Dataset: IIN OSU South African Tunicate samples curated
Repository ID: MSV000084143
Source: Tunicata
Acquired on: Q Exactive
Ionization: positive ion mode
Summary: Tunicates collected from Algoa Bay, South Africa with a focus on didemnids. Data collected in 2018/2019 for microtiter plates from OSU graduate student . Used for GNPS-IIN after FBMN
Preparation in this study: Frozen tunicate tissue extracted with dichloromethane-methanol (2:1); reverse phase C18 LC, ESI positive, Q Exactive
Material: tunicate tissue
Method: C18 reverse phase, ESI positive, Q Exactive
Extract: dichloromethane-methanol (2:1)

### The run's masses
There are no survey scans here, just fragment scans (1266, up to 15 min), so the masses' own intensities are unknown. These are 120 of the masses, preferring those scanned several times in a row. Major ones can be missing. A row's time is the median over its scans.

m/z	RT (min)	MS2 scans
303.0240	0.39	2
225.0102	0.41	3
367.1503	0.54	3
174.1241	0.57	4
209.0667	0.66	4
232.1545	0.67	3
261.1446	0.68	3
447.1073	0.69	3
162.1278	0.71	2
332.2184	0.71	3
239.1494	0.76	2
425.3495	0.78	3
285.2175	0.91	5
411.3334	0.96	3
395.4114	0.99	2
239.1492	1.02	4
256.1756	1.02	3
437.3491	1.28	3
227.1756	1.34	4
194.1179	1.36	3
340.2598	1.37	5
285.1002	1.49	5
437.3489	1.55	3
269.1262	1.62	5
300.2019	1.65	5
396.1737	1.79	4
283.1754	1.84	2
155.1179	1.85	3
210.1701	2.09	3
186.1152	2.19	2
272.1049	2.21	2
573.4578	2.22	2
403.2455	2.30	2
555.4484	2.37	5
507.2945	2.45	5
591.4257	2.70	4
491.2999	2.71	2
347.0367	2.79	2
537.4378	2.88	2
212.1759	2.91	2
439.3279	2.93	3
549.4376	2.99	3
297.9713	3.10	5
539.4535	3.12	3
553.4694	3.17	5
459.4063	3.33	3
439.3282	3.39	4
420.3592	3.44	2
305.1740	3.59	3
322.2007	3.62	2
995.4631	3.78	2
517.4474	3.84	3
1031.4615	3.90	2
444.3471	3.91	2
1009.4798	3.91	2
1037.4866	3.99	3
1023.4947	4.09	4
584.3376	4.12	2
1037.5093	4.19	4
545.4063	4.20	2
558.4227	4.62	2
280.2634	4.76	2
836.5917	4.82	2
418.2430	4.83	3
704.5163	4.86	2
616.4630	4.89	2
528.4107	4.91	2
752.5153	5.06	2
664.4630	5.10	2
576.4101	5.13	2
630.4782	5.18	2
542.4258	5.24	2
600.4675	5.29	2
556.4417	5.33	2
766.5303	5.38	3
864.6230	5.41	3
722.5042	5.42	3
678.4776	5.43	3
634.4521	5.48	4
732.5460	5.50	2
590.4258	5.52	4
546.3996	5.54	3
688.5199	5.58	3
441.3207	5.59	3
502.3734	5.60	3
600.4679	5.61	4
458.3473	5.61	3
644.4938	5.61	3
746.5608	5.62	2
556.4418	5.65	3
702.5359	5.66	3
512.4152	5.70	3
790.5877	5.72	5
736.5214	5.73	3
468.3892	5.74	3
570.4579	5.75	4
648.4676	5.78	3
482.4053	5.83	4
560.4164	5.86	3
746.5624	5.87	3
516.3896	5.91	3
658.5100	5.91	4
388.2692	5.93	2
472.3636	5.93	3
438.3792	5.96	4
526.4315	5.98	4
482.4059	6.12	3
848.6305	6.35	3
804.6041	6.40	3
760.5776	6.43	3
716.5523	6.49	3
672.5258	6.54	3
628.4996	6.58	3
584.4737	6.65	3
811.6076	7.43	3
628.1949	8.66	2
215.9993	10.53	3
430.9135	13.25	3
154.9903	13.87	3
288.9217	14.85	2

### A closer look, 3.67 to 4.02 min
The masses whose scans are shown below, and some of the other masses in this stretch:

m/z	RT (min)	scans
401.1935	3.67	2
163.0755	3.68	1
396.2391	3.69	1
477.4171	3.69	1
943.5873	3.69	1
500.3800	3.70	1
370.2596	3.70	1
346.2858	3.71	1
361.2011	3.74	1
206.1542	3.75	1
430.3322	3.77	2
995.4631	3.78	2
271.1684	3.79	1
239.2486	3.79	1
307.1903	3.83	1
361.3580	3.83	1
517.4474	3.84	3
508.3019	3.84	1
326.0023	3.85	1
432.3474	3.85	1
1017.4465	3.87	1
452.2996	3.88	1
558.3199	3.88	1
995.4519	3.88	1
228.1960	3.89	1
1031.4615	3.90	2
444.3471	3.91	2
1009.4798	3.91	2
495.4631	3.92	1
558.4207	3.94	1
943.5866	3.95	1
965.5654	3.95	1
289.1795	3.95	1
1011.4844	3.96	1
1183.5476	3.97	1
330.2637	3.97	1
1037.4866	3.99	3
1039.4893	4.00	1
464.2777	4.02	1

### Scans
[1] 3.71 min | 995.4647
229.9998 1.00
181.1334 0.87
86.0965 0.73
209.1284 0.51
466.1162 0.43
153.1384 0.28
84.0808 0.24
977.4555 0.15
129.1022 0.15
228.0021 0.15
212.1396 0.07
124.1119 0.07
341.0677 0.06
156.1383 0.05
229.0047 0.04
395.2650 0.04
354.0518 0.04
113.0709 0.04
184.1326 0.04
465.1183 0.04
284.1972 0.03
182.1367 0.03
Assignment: Neutral losses: H2O to 977.4555. By mass alone: 153.1384 C9H17N2+, 124.1119 C8H14N+, 86.0965 C5H12N+, 84.0808 C5H10N+. Possible markers: 86.0965 (leucine or isoleucine immonium), 84.0808 (lysine or pipecolate immonium). Formula: undetermined. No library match.

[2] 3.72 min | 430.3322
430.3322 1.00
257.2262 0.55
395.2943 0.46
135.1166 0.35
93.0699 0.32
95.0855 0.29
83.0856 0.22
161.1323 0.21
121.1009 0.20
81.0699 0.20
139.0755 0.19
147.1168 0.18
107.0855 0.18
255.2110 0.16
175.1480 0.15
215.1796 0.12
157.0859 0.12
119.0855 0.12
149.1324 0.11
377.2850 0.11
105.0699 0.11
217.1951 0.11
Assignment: Tentative composition C27H44NO3+. Estimated probability 0.89.
Peak formulas, by exact mass: m/z 430.3322 C27H44NO3+ precursor; m/z 395.2943 C27H39O2+ loss of H2O + NH3; m/z 377.2850 C27H37O+ loss of 2 H2O + NH3; m/z 257.2262 C19H29+ loss of C8H15NO3; m/z 255.2110 C19H27+ loss of C8H17NO3; m/z 217.1951 C16H25+; m/z 215.1796 C16H23+; m/z 175.1480 C13H19+; m/z 161.1323 C12H17+; m/z 157.0859 C8H13O3+; m/z 149.1324 C11H17+; m/z 147.1168 C11H15+; m/z 139.0755 C8H11O2+; m/z 135.1166 C10H15+; m/z 121.1009 C9H13+; m/z 119.0855 C9H11+; m/z 107.0855 C8H11+; m/z 105.0699 C8H9+; m/z 95.0855 C7H11+; m/z 93.0699 C7H9+; m/z 83.0856 C6H11+; m/z 81.0699 C6H9+

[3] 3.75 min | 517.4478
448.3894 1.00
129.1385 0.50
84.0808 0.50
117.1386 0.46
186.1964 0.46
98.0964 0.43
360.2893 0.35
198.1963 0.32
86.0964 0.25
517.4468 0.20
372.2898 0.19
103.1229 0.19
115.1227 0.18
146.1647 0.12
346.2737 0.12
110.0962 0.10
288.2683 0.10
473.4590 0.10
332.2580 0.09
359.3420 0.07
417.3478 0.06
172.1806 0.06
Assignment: By mass alone: 172.1806 C9H22N3+, 146.1647 C7H20N3+, 129.1385 C7H17N2+, 117.1386 C6H17N2+, 115.1227 C6H15N2+, 110.0962 C7H12N+, 103.1229 C5H15N2+, 98.0964 C6H12N+, 86.0964 C5H12N+, 84.0808 C5H10N+. Possible markers: 86.0964 (leucine or isoleucine immonium), 84.0808 (lysine or pipecolate immonium). Formula candidates: C31H57N4O2+, score 0.14. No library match.

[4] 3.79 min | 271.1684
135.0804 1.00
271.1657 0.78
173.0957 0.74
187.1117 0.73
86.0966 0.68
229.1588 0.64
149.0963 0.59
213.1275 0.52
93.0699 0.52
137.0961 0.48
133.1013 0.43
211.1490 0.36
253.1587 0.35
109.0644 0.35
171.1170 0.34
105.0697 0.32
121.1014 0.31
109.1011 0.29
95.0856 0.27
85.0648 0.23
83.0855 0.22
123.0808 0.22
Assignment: Neutral losses: H2O to 253.1587, C2H2O to 229.1588. By mass alone: 171.1170 C13H15+, 149.0963 C10H13O+, 133.1013 C10H13+, 123.0808 C8H11O+, 121.1014 C9H13+, 109.1011 C8H13+, 105.0697 C8H9+, 95.0856 C7H11+, 93.0699 C7H9+, 86.0966 C5H12N+, 83.0855 C6H11+. Possible markers: 86.0966 (leucine or isoleucine immonium). Formula: undetermined. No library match.

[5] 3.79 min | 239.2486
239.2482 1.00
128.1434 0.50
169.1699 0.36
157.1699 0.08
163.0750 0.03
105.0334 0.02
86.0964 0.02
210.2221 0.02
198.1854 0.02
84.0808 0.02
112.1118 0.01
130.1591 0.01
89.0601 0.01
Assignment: Tentative composition C15H31N2+. Estimated probability 0.87.
Peak formulas, by exact mass: m/z 239.2482 C15H31N2+ precursor; m/z 169.1699 C10H21N2+ loss of C5H10; m/z 157.1699 C9H21N2+ loss of C6H10; m/z 128.1434 C8H18N+ loss of C7H13N; m/z 86.0964 C5H12N+ loss of C10H19N

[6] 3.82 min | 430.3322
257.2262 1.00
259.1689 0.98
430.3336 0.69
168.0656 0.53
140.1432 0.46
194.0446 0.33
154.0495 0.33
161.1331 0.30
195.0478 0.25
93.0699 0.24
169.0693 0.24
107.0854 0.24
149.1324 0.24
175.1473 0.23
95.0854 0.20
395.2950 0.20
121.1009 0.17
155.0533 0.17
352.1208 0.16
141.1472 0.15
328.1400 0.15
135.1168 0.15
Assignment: Tentative composition C27H44NO3+. Estimated probability 0.81.
Peak formulas, by exact mass: m/z 430.3336 C27H44NO3+ precursor; m/z 395.2950 C27H39O2+ loss of H2O + NH3; m/z 259.1689 C17H23O2+ loss of C10H21NO; m/z 257.2262 C19H29+ loss of C8H15NO3; m/z 175.1473 C13H19+; m/z 168.0656 C8H10NO3+; m/z 161.1331 C12H17+; m/z 154.0495 C7H8NO3+; m/z 149.1324 C11H17+; m/z 140.1432 C9H18N+; m/z 135.1168 C10H15+; m/z 121.1009 C9H13+; m/z 107.0854 C8H11+; m/z 95.0854 C7H11+; m/z 93.0699 C7H9+

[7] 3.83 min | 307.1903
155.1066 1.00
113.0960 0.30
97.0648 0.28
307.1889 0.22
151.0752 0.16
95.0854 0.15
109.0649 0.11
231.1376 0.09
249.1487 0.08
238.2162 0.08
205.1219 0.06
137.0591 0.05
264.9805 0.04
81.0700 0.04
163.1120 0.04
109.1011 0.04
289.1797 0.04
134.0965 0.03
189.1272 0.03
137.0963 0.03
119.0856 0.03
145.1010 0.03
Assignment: The ion is C18H27O4+. Estimated probability 1.00.
Peak formulas, by exact mass: m/z 307.1889 C18H27O4+ precursor; m/z 249.1487 C15H21O3+ loss of C3H6O; m/z 231.1376 C15H19O2+ loss of C3H8O2; m/z 205.1219 C13H17O2+ loss of C5H10O2; m/z 155.1066 C9H15O2+ loss of C9H12O2; m/z 151.0752 C9H11O2+ loss of C9H16O2; m/z 137.0591 C8H9O2+ loss of C10H18O2; m/z 113.0960 C7H13O+ loss of C11H14O3; m/z 109.0649 C7H9O+ loss of C11H18O3; m/z 97.0648 C6H9O+; m/z 95.0854 C7H11+; m/z 81.0700 C6H9+

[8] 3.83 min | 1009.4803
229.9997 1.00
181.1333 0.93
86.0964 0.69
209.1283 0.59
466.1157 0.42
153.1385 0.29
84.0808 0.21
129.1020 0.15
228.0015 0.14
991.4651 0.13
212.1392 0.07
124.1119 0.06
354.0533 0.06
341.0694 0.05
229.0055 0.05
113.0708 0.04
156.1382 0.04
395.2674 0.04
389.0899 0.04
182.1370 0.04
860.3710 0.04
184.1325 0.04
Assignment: Neutral losses: H2O to 991.4651. By mass alone: 153.1385 C9H17N2+, 124.1119 C8H14N+, 86.0964 C5H12N+, 84.0808 C5H10N+. Possible markers: 86.0964 (leucine or isoleucine immonium), 84.0808 (lysine or pipecolate immonium). Formula: undetermined. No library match.

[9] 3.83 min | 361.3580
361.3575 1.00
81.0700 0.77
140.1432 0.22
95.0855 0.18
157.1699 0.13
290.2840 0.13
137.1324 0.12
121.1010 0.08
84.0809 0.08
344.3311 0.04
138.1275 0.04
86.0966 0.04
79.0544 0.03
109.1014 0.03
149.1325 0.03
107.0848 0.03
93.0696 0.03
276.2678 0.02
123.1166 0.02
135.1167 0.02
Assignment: C24H45N2+; most likely C24H44N2 as [M+H]+. No structure assigned. Estimated probability 0.97.
Ranked candidates for C24H44N2 [M+H]+: CC(C)=CCCC(C)=CCCC(C)=CCN(CC=C(C)C)CCCCN (in silico), p=21%; something else, p=79%
Peak formulas, by exact mass: m/z 361.3575 C24H45N2+ precursor; m/z 344.3311 C24H42N+ loss of NH3; m/z 290.2840 C20H36N+ loss of C4H9N; m/z 157.1699 C9H21N2+; m/z 149.1325 C11H17+; m/z 140.1432 C9H18N+; m/z 138.1275 C9H16N+; m/z 137.1324 C10H17+; m/z 121.1010 C9H13+; m/z 109.1014 C8H13+; m/z 95.0855 C7H11+; m/z 86.0966 C5H12N+; m/z 84.0809 C5H10N+; m/z 81.0700 C6H9+; m/z 79.0544 C6H7+

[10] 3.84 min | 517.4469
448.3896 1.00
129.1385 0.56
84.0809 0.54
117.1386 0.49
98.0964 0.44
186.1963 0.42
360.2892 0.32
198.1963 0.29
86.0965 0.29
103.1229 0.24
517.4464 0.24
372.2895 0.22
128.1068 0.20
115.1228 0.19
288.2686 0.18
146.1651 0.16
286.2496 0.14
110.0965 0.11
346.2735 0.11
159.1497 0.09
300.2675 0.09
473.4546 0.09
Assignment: Formula candidates: C31H57N4O2+, score 0.68. If right, neutral C31H56N4O2, [M+H]+. Assuming C31H57N4O2+: assigned ions: 448.3896 C27H50N3O2+, 372.2895 C24H38NO2+, 360.2892 C23H38NO2+, 346.2735 C22H36NO2+, 300.2675 C21H34N+, 288.2686 C20H34N+, 286.2496 C15H32N3O2+, 198.1963 C11H24N3+, 186.1963 C10H24N3+, 159.1497 C8H19N2O+, 146.1651 C7H20N3+, 129.1385 C7H17N2+, 128.1068 C7H14NO+, 117.1386 C6H17N2+, 115.1228 C6H15N2+, 110.0965 C7H12N+, 103.1229 C5H15N2+, 98.0964 C6H12N+, 86.0965 C5H12N+, 84.0809 C5H10N+. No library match.

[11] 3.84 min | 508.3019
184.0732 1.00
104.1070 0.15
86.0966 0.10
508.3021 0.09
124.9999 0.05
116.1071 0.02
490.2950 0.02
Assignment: The ion is C24H47NO8P+. Estimated probability 0.94.
Peak formulas, by exact mass: m/z 508.3021 C24H47NO8P+ precursor; m/z 184.0732 C5H15NO4P+; m/z 124.9999 C2H6O4P+; m/z 104.1070 C5H14NO+; m/z 86.0966 C5H12N+

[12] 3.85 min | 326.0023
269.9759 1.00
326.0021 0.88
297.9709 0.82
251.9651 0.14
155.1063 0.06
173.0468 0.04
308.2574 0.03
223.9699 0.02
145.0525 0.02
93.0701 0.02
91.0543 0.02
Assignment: C13H13BrNO4+; most likely C13H12BrNO4 as [M+H]+. No structure assigned. Estimated probability 0.81.
Ranked candidates for C13H12BrNO4 [M+H]+: CCOc1cc(C=C2C(=O)ON=C2C)cc(Br)c1O, p=21%; ethyl 2-[2-(2-bromoacetyl)-1,3-benzoxazol-6-yl]acetate, CCOC(=O)Cc1ccc2nc(C(=O)CBr)oc2c1, p=6%; CCOc1oc(-c2ccc(Br)c(C)c2)nc1C(=O)O, p=3%; something else, p=70%
Peak formulas, by exact mass: m/z 326.0021 C13H13BrNO4+ precursor; m/z 297.9709 C11H9BrNO4+ loss of C2H4; m/z 269.9759 C10H9BrNO3+ loss of C3H4O; m/z 251.9651 C10H7BrNO2+ loss of C3H6O2

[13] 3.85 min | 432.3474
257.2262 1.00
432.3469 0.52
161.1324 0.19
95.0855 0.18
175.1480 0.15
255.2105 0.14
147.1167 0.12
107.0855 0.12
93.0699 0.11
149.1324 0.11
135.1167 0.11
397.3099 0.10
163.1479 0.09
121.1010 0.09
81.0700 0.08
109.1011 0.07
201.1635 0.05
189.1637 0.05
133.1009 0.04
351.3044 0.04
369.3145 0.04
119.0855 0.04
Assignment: The ion is C27H46NO3+. Estimated probability 0.99.
Peak formulas, by exact mass: m/z 432.3469 C27H46NO3+ precursor; m/z 397.3099 C27H41O2+ loss of H2O + NH3; m/z 351.3044 C26H39+; m/z 257.2262 C19H29+ loss of C8H17NO3; m/z 255.2105 C19H27+ loss of C8H19NO3; m/z 201.1635 C15H21+; m/z 189.1637 C14H21+; m/z 175.1480 C13H19+; m/z 163.1479 C12H19+; m/z 161.1324 C12H17+; m/z 149.1324 C11H17+; m/z 147.1167 C11H15+; m/z 135.1167 C10H15+; m/z 133.1009 C10H13+; m/z 121.1010 C9H13+; m/z 109.1011 C8H13+; m/z 107.0855 C8H11+; m/z 95.0855 C7H11+; m/z 93.0699 C7H9+; m/z 81.0700 C6H9+

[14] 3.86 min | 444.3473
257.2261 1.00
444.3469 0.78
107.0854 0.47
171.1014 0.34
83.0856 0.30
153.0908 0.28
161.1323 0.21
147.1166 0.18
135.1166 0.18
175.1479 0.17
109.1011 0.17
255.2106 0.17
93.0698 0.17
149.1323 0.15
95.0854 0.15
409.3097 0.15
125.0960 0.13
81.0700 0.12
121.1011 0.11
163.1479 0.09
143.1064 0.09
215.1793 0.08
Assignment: Tentative composition C28H46NO3+. Estimated probability 0.78.
Peak formulas, by exact mass: m/z 444.3469 C28H46NO3+ precursor; m/z 409.3097 C28H41O2+ loss of H2O + NH3; m/z 257.2261 C19H29+ loss of C9H17NO3; m/z 255.2106 C19H27+ loss of C9H19NO3; m/z 215.1793 C16H23+; m/z 175.1479 C13H19+; m/z 171.1014 C9H15O3+; m/z 163.1479 C12H19+; m/z 161.1323 C12H17+; m/z 153.0908 C9H13O2+; m/z 149.1323 C11H17+; m/z 147.1166 C11H15+; m/z 143.1064 C8H15O2+; m/z 135.1166 C10H15+; m/z 125.0960 C8H13O+; m/z 121.1011 C9H13+; m/z 109.1011 C8H13+; m/z 107.0854 C8H11+; m/z 95.0854 C7H11+; m/z 93.0698 C7H9+; m/z 83.0856 C6H11+; m/z 81.0700 C6H9+

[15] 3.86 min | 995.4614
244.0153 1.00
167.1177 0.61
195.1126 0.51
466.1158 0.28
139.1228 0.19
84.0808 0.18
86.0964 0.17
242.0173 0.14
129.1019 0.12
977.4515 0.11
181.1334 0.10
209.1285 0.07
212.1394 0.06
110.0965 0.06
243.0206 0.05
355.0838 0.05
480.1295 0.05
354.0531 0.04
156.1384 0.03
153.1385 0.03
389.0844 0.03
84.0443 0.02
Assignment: Neutral losses: H2O to 977.4515. By mass alone: 139.1228 C8H15N2+, 110.0965 C7H12N+, 86.0964 C5H12N+, 84.0808 C5H10N+. Possible markers: 86.0964 (leucine or isoleucine immonium), 84.0808 (lysine or pipecolate immonium). Formula: undetermined. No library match.

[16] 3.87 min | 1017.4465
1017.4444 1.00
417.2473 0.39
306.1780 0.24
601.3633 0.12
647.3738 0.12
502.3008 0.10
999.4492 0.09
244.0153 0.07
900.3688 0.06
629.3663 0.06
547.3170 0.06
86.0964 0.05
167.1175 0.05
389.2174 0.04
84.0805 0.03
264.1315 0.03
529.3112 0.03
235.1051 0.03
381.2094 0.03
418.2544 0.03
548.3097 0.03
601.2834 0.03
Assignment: By mass alone: 86.0964 C5H12N+, 84.0805 C5H10N+. Formula: undetermined. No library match.

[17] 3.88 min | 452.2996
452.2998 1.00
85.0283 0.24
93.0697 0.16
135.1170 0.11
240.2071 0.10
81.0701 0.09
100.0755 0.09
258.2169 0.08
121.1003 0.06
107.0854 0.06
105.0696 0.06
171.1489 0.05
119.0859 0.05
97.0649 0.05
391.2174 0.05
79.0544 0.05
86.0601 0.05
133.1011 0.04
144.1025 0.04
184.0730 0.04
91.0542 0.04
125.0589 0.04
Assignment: acylcarnitine; CAR 18:4;O2; C25H41NO6; [M+H]+.
Peak formulas, by exact mass: m/z 452.2998 C25H42NO6+ precursor; m/z 144.1025 C7H14NO2+; m/z 135.1170 C10H15+; m/z 133.1011 C10H13+; m/z 125.0589 C7H9O2+; m/z 121.1003 C9H13+; m/z 119.0859 C9H11+; m/z 107.0854 C8H11+; m/z 105.0696 C8H9+; m/z 100.0755 C5H10NO+; m/z 97.0649 C6H9O+; m/z 93.0697 C7H9+; m/z 91.0542 C7H7+; m/z 86.0601 C4H8NO+; m/z 85.0283 C4H5O2+; m/z 81.0701 C6H9+; m/z 79.0544 C6H7+

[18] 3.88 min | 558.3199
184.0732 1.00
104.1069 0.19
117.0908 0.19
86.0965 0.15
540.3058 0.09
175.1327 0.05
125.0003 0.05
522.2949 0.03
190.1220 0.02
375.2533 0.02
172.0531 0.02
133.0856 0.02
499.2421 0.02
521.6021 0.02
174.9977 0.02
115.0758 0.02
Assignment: A weak lead: LPC 20:5;O, C28H48NO8P, [M+H]+. Estimated probability 0.65.
Peak formulas, by exact mass: m/z 540.3058 C28H47NO7P+ loss of H2O; m/z 184.0732 C5H15NO4P+; m/z 175.1327 C9H19O3+; m/z 125.0003 C2H6O4P+; m/z 117.0908 C6H13O2+; m/z 104.1069 C5H14NO+; m/z 86.0965 C5H12N+

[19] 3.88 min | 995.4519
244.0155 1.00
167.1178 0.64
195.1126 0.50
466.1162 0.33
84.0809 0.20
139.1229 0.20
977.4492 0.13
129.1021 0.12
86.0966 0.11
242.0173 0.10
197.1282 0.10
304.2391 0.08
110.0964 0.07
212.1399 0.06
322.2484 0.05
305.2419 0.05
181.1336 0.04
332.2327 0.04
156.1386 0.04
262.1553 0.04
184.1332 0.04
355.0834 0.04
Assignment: By mass alone: 139.1229 C8H15N2+, 110.0964 C7H12N+, 86.0966 C5H12N+, 84.0809 C5H10N+. Possible markers: 84.0809 (lysine or pipecolate immonium). Formula: undetermined. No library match.

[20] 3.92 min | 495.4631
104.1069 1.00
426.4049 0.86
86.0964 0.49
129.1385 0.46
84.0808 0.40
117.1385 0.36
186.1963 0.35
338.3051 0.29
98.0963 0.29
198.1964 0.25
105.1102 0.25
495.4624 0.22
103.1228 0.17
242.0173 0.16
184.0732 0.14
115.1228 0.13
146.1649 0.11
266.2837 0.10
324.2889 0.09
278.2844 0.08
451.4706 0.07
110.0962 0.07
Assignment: By mass alone: 146.1649 C7H20N3+, 129.1385 C7H17N2+, 117.1385 C6H17N2+, 115.1228 C6H15N2+, 110.0962 C7H12N+, 104.1069 C5H14NO+, 103.1228 C5H15N2+, 98.0963 C6H12N+, 86.0964 C5H12N+, 84.0808 C5H10N+. Possible markers: 104.1069 (choline), 84.0808 (lysine or pipecolate immonium). Formula candidates: C29H59N4O2+, score 0.16. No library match.

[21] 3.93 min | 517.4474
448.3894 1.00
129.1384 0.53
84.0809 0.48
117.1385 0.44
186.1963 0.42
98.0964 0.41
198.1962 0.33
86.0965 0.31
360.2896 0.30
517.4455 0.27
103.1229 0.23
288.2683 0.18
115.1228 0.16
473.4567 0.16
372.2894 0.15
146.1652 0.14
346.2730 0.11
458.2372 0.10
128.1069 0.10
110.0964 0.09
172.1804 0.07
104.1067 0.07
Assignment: Neutral losses: CO2 to 473.4567. By mass alone: 172.1804 C9H22N3+, 146.1652 C7H20N3+, 129.1384 C7H17N2+, 117.1385 C6H17N2+, 115.1228 C6H15N2+, 110.0964 C7H12N+, 104.1067 C5H14NO+, 103.1229 C5H15N2+, 98.0964 C6H12N+, 86.0965 C5H12N+, 84.0809 C5H10N+. Possible markers: 86.0965 (leucine or isoleucine immonium), 84.0809 (lysine or pipecolate immonium). Formula candidates: C31H57N4O2+, score 0.12. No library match.

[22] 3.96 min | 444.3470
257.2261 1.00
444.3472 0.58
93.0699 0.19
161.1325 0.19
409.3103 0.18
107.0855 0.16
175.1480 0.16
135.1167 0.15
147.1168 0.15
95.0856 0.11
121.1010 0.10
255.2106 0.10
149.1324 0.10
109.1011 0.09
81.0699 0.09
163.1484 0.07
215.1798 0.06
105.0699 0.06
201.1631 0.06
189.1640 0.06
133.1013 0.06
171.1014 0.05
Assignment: Tentative composition C28H46NO3+. This scan alone may not settle the call. Estimated probability 0.72.
Peak formulas, by exact mass: m/z 444.3472 C28H46NO3+ precursor; m/z 409.3103 C28H41O2+ loss of H2O + NH3; m/z 257.2261 C19H29+ loss of C9H17NO3; m/z 255.2106 C19H27+ loss of C9H19NO3; m/z 215.1798 C16H23+; m/z 201.1631 C15H21+; m/z 189.1640 C14H21+; m/z 175.1480 C13H19+; m/z 171.1014 C9H15O3+; m/z 163.1484 C12H19+; m/z 161.1325 C12H17+; m/z 149.1324 C11H17+; m/z 147.1168 C11H15+; m/z 135.1167 C10H15+; m/z 133.1013 C10H13+; m/z 121.1010 C9H13+; m/z 109.1011 C8H13+; m/z 107.0855 C8H11+; m/z 105.0699 C8H9+; m/z 95.0856 C7H11+; m/z 93.0699 C7H9+; m/z 81.0699 C6H9+

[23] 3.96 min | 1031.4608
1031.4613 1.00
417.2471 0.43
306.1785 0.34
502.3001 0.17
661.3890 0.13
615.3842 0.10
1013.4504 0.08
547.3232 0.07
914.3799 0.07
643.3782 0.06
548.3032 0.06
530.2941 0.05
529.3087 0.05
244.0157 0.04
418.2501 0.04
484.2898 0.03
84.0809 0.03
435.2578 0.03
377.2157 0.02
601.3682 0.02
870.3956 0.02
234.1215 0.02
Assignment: Neutral losses: H2O to 1013.4504. By mass alone: 84.0809 C5H10N+. Formula: undetermined. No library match.

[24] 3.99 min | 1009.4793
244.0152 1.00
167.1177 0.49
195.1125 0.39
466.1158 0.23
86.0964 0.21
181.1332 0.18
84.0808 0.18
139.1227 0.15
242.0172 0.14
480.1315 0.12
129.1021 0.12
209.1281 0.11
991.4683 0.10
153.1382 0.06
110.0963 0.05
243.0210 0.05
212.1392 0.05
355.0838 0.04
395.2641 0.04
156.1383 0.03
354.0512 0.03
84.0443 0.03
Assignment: By mass alone: 153.1382 C9H17N2+, 139.1227 C8H15N2+, 110.0963 C7H12N+, 86.0964 C5H12N+, 84.0808 C5H10N+. Possible markers: 86.0964 (leucine or isoleucine immonium), 84.0808 (lysine or pipecolate immonium). Formula: undetermined. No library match.

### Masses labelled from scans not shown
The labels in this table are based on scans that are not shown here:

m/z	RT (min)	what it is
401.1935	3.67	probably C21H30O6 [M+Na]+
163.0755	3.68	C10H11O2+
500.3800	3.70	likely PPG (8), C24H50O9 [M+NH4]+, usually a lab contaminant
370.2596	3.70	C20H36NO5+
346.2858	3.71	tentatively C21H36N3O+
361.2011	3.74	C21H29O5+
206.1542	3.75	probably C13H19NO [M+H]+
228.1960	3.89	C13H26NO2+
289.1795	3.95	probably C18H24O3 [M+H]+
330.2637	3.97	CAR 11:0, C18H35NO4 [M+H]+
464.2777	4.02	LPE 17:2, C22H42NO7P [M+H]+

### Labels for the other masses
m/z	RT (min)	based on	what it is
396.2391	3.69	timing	probably [M+NH4]+ of the molecule that gives 401.1935 (C21H30O6)
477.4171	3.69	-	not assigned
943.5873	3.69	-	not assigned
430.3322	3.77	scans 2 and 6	tentatively C27H44NO3+
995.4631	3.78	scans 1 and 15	not assigned
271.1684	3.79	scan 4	not assigned
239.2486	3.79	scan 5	tentatively C15H31N2+
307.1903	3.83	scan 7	C18H27O4+
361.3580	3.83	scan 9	probably C24H44N2 [M+H]+
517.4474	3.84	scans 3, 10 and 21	not assigned
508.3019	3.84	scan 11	C24H47NO8P+
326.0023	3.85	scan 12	probably C13H12BrNO4 [M+H]+
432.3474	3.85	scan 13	C27H46NO3+
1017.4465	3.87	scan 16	not assigned
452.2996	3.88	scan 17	CAR 18:4;O2, C25H41NO6 [M+H]+
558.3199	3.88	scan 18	tentatively LPC 20:5;O, C28H48NO8P [M+H]+
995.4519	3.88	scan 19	not assigned
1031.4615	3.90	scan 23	not assigned
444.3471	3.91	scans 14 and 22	tentatively C28H46NO3+
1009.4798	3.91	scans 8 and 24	not assigned
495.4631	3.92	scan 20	not assigned
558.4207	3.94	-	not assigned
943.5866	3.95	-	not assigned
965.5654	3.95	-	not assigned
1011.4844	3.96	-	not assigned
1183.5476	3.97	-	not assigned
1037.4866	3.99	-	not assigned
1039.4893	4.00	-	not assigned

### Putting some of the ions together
- At 3.67 min, 2 masses probably come from one molecule, C21H30O6: 401.1935 [M+Na]+ and 396.2391 [M+NH4]+.